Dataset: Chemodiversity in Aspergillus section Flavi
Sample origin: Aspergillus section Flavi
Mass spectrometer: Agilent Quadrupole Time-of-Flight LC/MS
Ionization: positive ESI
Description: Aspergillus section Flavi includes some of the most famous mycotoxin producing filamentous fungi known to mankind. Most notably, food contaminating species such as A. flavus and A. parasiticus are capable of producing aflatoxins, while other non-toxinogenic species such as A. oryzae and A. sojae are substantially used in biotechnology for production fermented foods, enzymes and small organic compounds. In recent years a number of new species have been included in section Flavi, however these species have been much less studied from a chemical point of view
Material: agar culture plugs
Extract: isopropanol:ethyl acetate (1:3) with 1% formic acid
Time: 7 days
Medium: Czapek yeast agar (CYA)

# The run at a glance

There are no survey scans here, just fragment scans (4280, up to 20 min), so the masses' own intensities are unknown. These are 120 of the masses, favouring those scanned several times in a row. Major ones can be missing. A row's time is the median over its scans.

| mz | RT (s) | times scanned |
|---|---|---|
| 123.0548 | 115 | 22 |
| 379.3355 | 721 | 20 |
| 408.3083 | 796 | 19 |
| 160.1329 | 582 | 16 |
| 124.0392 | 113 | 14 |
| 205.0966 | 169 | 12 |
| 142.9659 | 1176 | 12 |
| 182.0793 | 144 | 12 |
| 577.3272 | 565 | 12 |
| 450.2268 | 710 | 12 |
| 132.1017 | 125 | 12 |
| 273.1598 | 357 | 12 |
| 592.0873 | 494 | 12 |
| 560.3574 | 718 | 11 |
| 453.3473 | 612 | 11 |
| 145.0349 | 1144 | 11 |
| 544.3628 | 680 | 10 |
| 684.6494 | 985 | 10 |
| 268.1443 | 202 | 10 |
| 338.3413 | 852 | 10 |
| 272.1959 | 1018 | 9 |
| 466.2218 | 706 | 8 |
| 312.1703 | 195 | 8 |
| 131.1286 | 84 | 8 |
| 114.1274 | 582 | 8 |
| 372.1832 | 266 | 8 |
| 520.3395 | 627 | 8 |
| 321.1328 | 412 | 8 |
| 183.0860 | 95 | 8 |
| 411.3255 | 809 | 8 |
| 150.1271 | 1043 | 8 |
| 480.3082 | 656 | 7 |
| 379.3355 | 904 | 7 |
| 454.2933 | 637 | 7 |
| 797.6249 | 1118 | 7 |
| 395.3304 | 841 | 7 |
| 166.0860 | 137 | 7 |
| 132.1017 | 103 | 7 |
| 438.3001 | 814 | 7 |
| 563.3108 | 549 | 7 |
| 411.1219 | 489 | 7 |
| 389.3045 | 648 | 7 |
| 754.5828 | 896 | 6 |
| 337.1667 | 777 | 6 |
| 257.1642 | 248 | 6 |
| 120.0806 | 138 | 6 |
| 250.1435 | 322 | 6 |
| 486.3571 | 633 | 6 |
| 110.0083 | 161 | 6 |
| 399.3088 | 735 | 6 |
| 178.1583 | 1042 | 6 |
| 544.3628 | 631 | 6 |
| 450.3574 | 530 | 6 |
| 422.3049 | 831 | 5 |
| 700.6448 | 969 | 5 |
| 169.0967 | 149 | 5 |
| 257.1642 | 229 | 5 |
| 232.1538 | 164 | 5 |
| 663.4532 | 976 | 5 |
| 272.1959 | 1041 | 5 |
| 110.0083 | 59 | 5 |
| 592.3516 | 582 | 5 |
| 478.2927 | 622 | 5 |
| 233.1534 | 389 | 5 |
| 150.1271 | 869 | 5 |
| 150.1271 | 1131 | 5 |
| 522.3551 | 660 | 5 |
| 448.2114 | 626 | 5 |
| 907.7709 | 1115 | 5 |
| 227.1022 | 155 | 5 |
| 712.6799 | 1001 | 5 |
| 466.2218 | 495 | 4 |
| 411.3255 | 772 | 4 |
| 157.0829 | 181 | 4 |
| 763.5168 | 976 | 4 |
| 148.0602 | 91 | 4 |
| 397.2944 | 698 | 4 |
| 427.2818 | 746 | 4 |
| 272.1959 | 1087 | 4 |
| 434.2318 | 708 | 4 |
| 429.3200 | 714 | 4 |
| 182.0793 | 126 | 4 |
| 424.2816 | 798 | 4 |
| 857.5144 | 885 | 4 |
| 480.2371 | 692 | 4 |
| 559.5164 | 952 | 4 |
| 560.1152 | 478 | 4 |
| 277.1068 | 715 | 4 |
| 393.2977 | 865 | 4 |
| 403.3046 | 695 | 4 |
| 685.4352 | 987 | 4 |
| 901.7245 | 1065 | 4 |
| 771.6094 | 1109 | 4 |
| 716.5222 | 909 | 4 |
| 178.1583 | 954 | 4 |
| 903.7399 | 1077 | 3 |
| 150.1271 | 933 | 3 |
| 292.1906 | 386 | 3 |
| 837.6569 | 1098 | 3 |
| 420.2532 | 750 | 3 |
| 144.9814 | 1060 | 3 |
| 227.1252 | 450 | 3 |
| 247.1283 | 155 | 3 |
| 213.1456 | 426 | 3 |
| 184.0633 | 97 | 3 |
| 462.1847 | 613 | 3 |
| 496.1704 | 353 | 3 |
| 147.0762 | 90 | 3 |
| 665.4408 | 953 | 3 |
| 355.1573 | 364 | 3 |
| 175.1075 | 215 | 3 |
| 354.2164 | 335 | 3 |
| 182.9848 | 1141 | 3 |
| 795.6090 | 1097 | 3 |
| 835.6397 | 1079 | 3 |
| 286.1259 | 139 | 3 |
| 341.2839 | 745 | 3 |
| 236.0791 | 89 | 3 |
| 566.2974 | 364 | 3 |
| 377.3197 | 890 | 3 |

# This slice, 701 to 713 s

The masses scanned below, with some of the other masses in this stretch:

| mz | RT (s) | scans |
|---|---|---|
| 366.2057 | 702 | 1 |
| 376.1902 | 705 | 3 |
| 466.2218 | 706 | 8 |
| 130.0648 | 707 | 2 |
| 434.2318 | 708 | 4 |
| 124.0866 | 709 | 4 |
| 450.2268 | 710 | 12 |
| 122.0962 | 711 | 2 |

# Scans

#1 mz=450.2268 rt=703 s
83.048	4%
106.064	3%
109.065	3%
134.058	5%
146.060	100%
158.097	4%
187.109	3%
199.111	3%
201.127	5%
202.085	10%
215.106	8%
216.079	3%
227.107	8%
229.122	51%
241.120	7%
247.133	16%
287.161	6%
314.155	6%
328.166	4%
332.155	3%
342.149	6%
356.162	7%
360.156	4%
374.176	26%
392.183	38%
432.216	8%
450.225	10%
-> Likely formula C27H31NO5 ([M+H]+, ion C27H32NO5+). Class: Naphthopyrans.
Peak formulas, by exact mass: 450.225: C27H32NO5+ (precursor); 432.216: C27H30NO4+ (loss of H2O); 392.183: C24H26NO4+ (loss of C3H6O); 374.176: C24H24NO3+ (loss of C3H8O2); 356.162: C24H22NO2+; 314.155: C22H20NO+; 247.133: C15H19O3+; 229.122: C15H17O2+; 227.107: C15H15O2+; 215.106: C14H15O2+; 202.085: C12H12NO2+; 201.127: C14H17O+; 146.060: C9H8NO+; 83.048: C5H7O+

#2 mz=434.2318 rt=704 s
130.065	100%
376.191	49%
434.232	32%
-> Likely formula C27H31NO4 ([M+H]+, ion C27H32NO4+). Class: Naphthopyrans.
Possible structures for C27H31NO4 [M+H]+ (probability): 24% CC1(C)OC23CCC4(C)C(O)(CCC5Cc6c([nH]c7ccccc67)C54C)C2=CC(=O)C1O3; 9% CC1(C)OC23CCC4(C)C(=C2CC(=O)C1O3)C(O)CC1Cc2c([nH]c3ccccc23)C14C; 7% CC1(C)OC23CCC4(C)C(CCC5(O)Cc6c([nH]c7ccccc67)C54C)C2=CC(=O)C1O3 (in silico); 60% none of these
Peak formulas, by exact mass: 434.232: C27H32NO4+ (precursor); 376.191: C24H26NO3+ (loss of C3H6O); 130.065: C9H8N+

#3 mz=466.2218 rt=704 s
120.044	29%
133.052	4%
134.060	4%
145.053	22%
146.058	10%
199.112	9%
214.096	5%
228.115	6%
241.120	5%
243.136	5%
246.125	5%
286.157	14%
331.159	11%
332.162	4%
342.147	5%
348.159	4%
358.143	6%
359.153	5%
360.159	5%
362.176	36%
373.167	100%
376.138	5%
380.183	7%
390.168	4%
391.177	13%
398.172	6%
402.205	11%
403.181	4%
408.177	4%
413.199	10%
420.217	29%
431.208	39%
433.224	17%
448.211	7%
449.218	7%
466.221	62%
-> Tentative composition C27H32NO6+.
Peak formulas, by exact mass: 466.221: C27H32NO6+ (precursor); 448.211: C27H30NO5+ (loss of H2O); 431.208: C27H29NO4+•; 420.217: C26H30NO4+ (loss of CH2O2); 413.199: C27H27NO3+•; 402.205: C26H28NO3+ (loss of CH2O2 + H2O); 391.177: C24H25NO4+•; 390.168: C24H24NO4+ (loss of C3H8O2); 380.183: C23H26NO4+ (loss of C4H6O2); 373.167: C24H23NO3+•; 362.176: C23H24NO3+; 360.159: C23H22NO3+; 286.157: C18H22O3+•; 199.112: C14H15O+; 145.053: C9H7NO+•; 134.060: C8H8NO+; 120.044: C7H6NO+

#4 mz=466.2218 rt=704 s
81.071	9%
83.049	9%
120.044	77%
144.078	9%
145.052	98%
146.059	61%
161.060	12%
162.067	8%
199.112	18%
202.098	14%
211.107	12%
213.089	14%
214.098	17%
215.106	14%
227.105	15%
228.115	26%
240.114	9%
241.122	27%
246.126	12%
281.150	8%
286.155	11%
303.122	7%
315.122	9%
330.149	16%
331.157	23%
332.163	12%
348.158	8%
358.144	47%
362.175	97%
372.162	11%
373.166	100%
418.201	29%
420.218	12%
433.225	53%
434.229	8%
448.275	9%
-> Likely formula C27H31NO6 ([M+H]+, ion C27H32NO6+).
Peak formulas, by exact mass: 420.218: C26H30NO4+ (loss of CH2O2); 418.201: C26H28NO4+ (loss of CH4O2); 373.166: C24H23NO3+•; 362.175: C23H24NO3+; 348.158: C22H22NO3+; 331.157: C22H21NO2+•; 330.149: C22H20NO2+; 315.122: C18H19O5+; 303.122: C17H19O5+; 286.155: C18H22O3+•; 246.126: C18H16N+; 241.122: C16H17O2+; 228.115: C15H16O2+•; 215.106: C14H15O2+; 214.098: C14H14O2+•; 202.098: C13H14O2+•; 199.112: C14H15O+; 161.060: C10H9O2+; 146.059: C9H8NO+; 145.052: C9H7NO+•; 120.044: C7H6NO+; 83.049: C5H7O+

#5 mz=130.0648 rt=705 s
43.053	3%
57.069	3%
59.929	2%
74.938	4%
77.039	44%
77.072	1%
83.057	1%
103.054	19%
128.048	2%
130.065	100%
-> Composition C9H8N+; not identified further. A better scan would help confirm this.
Peak formulas, by exact mass: 130.065: C9H8N+ (precursor); 103.054: C8H7+ (loss of HCN); 77.039: C6H5+ (loss of C3H3N)

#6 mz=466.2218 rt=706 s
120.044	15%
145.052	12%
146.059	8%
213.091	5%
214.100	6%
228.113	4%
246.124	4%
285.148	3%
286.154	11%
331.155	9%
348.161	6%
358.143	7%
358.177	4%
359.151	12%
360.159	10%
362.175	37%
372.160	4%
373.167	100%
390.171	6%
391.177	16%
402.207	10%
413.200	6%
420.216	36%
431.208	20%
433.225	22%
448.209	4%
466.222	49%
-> Tentative composition C27H32NO6+.
Peak formulas, by exact mass: 466.222: C27H32NO6+ (precursor); 431.208: C27H29NO4+•; 420.216: C26H30NO4+ (loss of CH2O2); 402.207: C26H28NO3+ (loss of CH2O2 + H2O); 391.177: C24H25NO4+•; 390.171: C24H24NO4+ (loss of C3H8O2); 373.167: C24H23NO3+•; 372.160: C24H22NO3+; 362.175: C23H24NO3+; 360.159: C23H22NO3+; 359.151: C23H21NO3+•; 286.154: C18H22O3+•; 213.091: C14H13O2+; 146.059: C9H8NO+; 145.052: C9H7NO+•; 120.044: C7H6NO+

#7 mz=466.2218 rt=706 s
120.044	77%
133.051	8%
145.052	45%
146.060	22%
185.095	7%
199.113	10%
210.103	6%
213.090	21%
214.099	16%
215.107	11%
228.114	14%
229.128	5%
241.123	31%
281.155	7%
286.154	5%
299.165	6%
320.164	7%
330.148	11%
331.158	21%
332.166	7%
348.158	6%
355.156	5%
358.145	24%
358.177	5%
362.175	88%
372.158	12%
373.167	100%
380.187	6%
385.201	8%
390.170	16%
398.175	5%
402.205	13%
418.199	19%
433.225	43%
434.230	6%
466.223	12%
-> Likely formula C27H31NO6 ([M+H]+, ion C27H32NO6+).
Peak formulas, by exact mass: 466.223: C27H32NO6+ (precursor); 418.199: C26H28NO4+ (loss of CH4O2); 402.205: C26H28NO3+ (loss of CH2O2 + H2O); 398.175: C26H24NO3+; 390.170: C24H24NO4+ (loss of C3H8O2); 385.201: C23H29O5+ (loss of C4H3NO); 373.167: C24H23NO3+•; 372.158: C24H22NO3+; 362.175: C23H24NO3+; 348.158: C22H22NO3+; 330.148: C22H20NO2+; 320.164: C21H22NO2+; 299.165: C19H23O3+; 241.123: C16H17O2+; 228.114: C15H16O2+•; 215.107: C14H15O2+; 214.099: C14H14O2+•; 213.090: C14H13O2+; 185.095: C13H13O+; 146.060: C9H8NO+; 145.052: C9H7NO+•; 120.044: C7H6NO+

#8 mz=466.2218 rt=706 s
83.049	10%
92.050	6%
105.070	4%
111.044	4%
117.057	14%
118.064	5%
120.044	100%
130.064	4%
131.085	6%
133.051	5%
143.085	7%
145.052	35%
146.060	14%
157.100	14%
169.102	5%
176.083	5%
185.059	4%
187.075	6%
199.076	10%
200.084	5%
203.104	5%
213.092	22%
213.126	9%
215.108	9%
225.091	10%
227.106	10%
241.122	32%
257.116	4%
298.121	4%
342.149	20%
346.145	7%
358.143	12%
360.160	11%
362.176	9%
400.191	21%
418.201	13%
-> Composition C27H32NO6+; not identified further.
Peak formulas, by exact mass: 418.201: C26H28NO4+ (loss of CH4O2); 400.191: C26H26NO3+; 362.176: C23H24NO3+; 360.160: C23H22NO3+; 257.116: C16H17O3+; 241.122: C16H17O2+; 227.106: C15H15O2+; 225.091: C15H13O2+; 213.126: C15H17O+; 213.092: C14H13O2+; 187.075: C12H11O2+; 185.059: C12H9O2+; 169.102: C13H13+; 146.060: C9H8NO+; 145.052: C9H7NO+•; 143.085: C11H11+; 131.085: C10H11+; 130.064: C9H8N+; 120.044: C7H6NO+; 118.064: C8H8N+; 117.057: C8H7N+•; 111.044: C6H7O2+; 105.070: C8H9+; 92.050: C6H6N+; 83.049: C5H7O+

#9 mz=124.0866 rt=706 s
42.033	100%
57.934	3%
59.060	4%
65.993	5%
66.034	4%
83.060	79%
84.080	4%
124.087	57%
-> Composition C6H10N3+; not identified further.
Peak formulas, by exact mass: 124.087: C6H10N3+ (precursor); 83.060: C4H7N2+ (loss of C2H3N); 59.060: C2H7N2+ (loss of C4H3N); 42.033: C2H4N+ (loss of C4H6N2)

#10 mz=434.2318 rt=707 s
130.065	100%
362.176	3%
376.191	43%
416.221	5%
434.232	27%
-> Likely formula C27H31NO4 ([M+H]+, ion C27H32NO4+). Class: Naphthopyrans.
Possible structures for C27H31NO4 [M+H]+ (probability): 24% CC1(C)OC23CCC4(C)C(O)(CCC5Cc6c([nH]c7ccccc67)C54C)C2=CC(=O)C1O3; 9% CC1(C)OC23CCC4(C)C(=C2CC(=O)C1O3)C(O)CC1Cc2c([nH]c3ccccc23)C14C; 7% CC1(C)OC23CCC4(C)C(CCC5(O)Cc6c([nH]c7ccccc67)C54C)C2=CC(=O)C1O3 (in silico); 60% none of these
Peak formulas, by exact mass: 434.232: C27H32NO4+ (precursor); 416.221: C27H30NO3+ (loss of H2O); 376.191: C24H26NO3+ (loss of C3H6O); 130.065: C9H8N+

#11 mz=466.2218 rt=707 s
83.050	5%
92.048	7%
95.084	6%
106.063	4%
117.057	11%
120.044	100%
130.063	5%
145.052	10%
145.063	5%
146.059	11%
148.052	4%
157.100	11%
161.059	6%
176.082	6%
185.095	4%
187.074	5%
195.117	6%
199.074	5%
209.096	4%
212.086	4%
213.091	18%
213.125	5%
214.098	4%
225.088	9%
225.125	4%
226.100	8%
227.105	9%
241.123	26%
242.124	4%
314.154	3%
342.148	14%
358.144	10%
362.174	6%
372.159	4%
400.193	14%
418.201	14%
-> Composition C27H32NO6+; not identified further.
Peak formulas, by exact mass: 418.201: C26H28NO4+ (loss of CH4O2); 372.159: C24H22NO3+; 362.174: C23H24NO3+; 241.123: C16H17O2+; 213.091: C14H13O2+; 209.096: C15H13O+; 199.074: C13H11O2+; 195.117: C15H15+; 185.095: C13H13O+; 161.059: C10H9O2+; 146.059: C9H8NO+; 145.052: C9H7NO+•; 120.044: C7H6NO+; 117.057: C8H7N+•; 95.084: C7H11+; 92.048: C6H6N+; 83.050: C5H7O+

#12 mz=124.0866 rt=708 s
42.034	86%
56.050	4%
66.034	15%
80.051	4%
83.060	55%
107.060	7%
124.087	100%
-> Composition C6H10N3+; not identified further.
Peak formulas, by exact mass: 124.087: C6H10N3+ (precursor); 107.060: C6H7N2+ (loss of NH3); 83.060: C4H7N2+ (loss of C2H3N); 66.034: C4H4N+ (loss of C2H6N2); 56.050: C3H6N+ (loss of C3H4N2); 42.034: C2H4N+ (loss of C4H6N2)

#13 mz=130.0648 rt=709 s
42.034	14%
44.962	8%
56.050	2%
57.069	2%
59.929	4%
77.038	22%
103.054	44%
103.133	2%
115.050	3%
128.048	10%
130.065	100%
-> Likely formula C9H7N ([M+H]+, ion C9H8N+).
Possible structures for C9H7N [M+H]+ (probability): 26% Isoquinoline, c1ccc2cnccc2c1; 12% Quinoline, c1ccc2ncccc2c1; 62% none of these
Peak formulas, by exact mass: 130.065: C9H8N+ (precursor); 103.054: C8H7+ (loss of HCN); 77.038: C6H5+ (loss of C3H3N); 42.034: C2H4N+ (loss of C7H4)

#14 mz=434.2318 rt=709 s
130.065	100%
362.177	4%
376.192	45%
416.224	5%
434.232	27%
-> Likely formula C27H31NO4 ([M+H]+, ion C27H32NO4+). Class: Naphthopyrans.
Possible structures for C27H31NO4 [M+H]+ (probability): 24% CC1(C)OC23CCC4(C)C(O)(CCC5Cc6c([nH]c7ccccc67)C54C)C2=CC(=O)C1O3; 9% CC1(C)OC23CCC4(C)C(=C2CC(=O)C1O3)C(O)CC1Cc2c([nH]c3ccccc23)C14C; 7% CC1(C)OC23CCC4(C)C(CCC5(O)Cc6c([nH]c7ccccc67)C54C)C2=CC(=O)C1O3 (in silico); 60% none of these
Peak formulas, by exact mass: 434.232: C27H32NO4+ (precursor); 376.192: C24H26NO3+ (loss of C3H6O); 130.065: C9H8N+

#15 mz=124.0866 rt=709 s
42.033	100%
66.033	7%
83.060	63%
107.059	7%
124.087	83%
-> Composition C6H10N3+; not identified further.
Peak formulas, by exact mass: 124.087: C6H10N3+ (precursor); 83.060: C4H7N2+ (loss of C2H3N); 66.033: C4H4N+ (loss of C2H6N2); 42.033: C2H4N+ (loss of C4H6N2)

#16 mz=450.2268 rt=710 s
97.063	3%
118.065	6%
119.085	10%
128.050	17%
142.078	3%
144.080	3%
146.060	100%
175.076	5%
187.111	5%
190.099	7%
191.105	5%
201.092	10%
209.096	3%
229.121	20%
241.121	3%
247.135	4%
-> Composition C27H32NO5+; not identified further.
Peak formulas, by exact mass: 229.121: C15H17O2+; 191.105: C12H15O2+; 187.111: C13H15O+; 146.060: C9H8NO+; 128.050: C9H6N+; 119.085: C9H11+; 118.065: C8H8N+

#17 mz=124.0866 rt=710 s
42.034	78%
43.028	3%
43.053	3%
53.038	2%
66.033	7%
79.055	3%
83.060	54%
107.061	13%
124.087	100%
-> Composition C6H10N3+; not identified further.
Peak formulas, by exact mass: 124.087: C6H10N3+ (precursor); 107.061: C6H7N2+ (loss of NH3); 83.060: C4H7N2+ (loss of C2H3N); 66.033: C4H4N+ (loss of C2H6N2); 42.034: C2H4N+ (loss of C4H6N2)

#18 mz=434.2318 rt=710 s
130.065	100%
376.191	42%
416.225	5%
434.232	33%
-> Likely formula C27H31NO4 ([M+H]+, ion C27H32NO4+). Class: Naphthopyrans.
Possible structures for C27H31NO4 [M+H]+ (probability): 24% CC1(C)OC23CCC4(C)C(O)(CCC5Cc6c([nH]c7ccccc67)C54C)C2=CC(=O)C1O3; 9% CC1(C)OC23CCC4(C)C(=C2CC(=O)C1O3)C(O)CC1Cc2c([nH]c3ccccc23)C14C; 7% CC1(C)OC23CCC4(C)C(CCC5(O)Cc6c([nH]c7ccccc67)C54C)C2=CC(=O)C1O3 (in silico); 60% none of these
Peak formulas, by exact mass: 434.232: C27H32NO4+ (precursor); 376.191: C24H26NO3+ (loss of C3H6O); 130.065: C9H8N+

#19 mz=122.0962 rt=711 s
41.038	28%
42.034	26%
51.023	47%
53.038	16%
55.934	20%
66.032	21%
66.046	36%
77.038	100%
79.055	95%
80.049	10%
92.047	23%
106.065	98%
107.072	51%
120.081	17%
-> Likely formula C8H11N ([M+H]+, ion C8H12N+). Class: Pyridines and derivatives.
Possible structures for C8H11N [M+H]+ (probability): 28% 2,4,6-Trimethylpyridine, Cc1cc(C)nc(C)c1; 6% 2,3,6-trimethylpyridine, Cc1ccc(C)c(C)n1; 4% 2,3,5-Trimethylpyridine, Cc1cnc(C)c(C)c1; 62% none of these
Peak formulas, by exact mass: 107.072: C7H9N+•; 106.065: C7H8N+ (loss of CH4); 80.049: C5H6N+ (loss of C3H6); 79.055: C6H7+ (loss of C2H5N); 77.038: C6H5+ (loss of C2H7N); 53.038: C4H5+ (loss of C4H7N); 51.023: C4H3+ (loss of C4H9N); 42.034: C2H4N+ (loss of C6H8); 41.038: C3H5+ (loss of C5H7N)

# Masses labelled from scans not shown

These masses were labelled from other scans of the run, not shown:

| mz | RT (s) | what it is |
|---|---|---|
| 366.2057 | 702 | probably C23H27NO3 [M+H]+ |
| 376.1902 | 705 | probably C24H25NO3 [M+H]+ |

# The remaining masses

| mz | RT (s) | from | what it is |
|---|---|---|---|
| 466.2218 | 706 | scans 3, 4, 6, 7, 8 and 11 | probably C27H31NO6 [M+H]+ |
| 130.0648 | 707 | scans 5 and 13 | probably C9H7N [M+H]+ |
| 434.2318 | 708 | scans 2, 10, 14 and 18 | probably C27H31NO4 [M+H]+ |
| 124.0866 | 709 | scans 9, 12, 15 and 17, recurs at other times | C6H10N3+ (perhaps background, or a peak's tail) |
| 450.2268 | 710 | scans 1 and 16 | probably C27H31NO5 [M+H]+ |
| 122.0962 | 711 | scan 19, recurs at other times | probably C8H11N [M+H]+ (perhaps background, or a peak's tail) |